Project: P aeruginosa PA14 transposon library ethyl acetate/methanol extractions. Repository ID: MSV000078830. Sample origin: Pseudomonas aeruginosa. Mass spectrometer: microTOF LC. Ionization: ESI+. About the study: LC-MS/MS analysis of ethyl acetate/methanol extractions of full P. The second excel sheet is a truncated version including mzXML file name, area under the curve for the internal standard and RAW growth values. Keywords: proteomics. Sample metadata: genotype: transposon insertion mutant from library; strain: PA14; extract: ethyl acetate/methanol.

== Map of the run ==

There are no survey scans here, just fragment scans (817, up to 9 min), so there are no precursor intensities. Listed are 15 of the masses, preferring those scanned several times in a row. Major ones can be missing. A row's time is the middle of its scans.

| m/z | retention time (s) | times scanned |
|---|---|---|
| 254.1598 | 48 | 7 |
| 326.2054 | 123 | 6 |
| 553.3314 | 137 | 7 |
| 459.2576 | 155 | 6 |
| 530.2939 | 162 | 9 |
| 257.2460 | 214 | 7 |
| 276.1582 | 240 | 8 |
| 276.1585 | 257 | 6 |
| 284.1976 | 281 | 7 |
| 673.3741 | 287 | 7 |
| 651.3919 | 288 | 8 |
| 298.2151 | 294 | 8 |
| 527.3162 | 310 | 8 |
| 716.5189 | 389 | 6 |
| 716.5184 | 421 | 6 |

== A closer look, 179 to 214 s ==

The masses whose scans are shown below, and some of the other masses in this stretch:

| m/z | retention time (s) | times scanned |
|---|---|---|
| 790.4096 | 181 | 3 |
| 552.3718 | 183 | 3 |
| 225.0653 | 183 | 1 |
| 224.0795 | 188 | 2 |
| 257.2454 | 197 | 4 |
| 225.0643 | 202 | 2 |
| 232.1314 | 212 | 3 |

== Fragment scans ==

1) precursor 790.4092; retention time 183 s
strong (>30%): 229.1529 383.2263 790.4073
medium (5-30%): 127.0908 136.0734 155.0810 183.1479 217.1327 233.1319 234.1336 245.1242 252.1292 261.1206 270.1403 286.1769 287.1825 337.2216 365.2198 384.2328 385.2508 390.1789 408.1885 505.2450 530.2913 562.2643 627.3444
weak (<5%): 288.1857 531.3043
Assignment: Likely CCC(C)C(NC(=O)C1CCCN1C(=O)CNC(=O)C1CCCN1C(=O)C(Cc1ccccc1)NC(=O)C1CCCN1C(=O)C(N)Cc1ccc(O)cc1)C(=O)O or a close isomer (C41H55N7O9, [M+H]+).
Peak assignments: 155.0810 C7H11N2O2+; 217.1327 C13H17N2O+; 229.1529 C11H21N2O3+; 233.1319 C18H17+; 245.1242 C9H17N4O4+; 252.1292 C7H18N5O5+; 270.1403 C7H20N5O6+; 790.4073 C41H56N7O9+ (precursor)

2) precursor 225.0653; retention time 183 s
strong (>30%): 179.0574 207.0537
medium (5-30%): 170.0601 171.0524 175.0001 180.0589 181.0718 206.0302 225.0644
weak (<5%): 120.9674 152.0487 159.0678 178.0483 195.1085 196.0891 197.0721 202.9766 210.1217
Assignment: Tentative composition C13H9N2O2+. A better scan would help confirm this.

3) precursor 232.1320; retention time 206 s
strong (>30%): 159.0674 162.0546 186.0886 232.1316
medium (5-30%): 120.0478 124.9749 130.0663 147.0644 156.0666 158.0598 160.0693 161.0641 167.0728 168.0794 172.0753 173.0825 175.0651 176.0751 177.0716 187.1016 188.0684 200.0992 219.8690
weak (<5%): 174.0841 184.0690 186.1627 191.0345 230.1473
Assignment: Ion C14H18NO2+, likely [M+H]+ of C14H17NO2; structure open.
Peak assignments: 130.0663 C9H8N+; 158.0598 C10H8NO+ (loss of C4H10O); 162.0546 C9H8NO2+ (loss of C5H10); 168.0794 C12H10N+; 172.0753 C11H10NO+ (loss of C3H8O); 188.0684 C11H10NO2+ (loss of C3H8); 232.1316 C14H18NO2+ (precursor)

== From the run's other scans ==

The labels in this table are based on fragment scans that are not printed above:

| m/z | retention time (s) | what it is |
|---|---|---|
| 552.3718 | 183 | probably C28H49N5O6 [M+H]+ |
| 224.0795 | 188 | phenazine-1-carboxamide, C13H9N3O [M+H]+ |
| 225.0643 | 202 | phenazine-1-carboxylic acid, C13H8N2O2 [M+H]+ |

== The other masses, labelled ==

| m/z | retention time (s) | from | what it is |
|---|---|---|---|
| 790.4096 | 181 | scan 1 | likely CCC(C)C(NC(=O)C1CCCN1C(=O)CNC(=O)C1CCCN1C(=O)C(Cc1ccccc1)NC(=O)C1CCCN1C(=O)C(N)Cc1ccc(O)cc1)C(=O)O or an isomer, C41H55N7O9 [M+H]+ |
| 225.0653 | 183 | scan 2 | tentatively C13H9N2O2+ |
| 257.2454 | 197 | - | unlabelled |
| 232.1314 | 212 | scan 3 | probably C14H17NO2 [M+H]+ |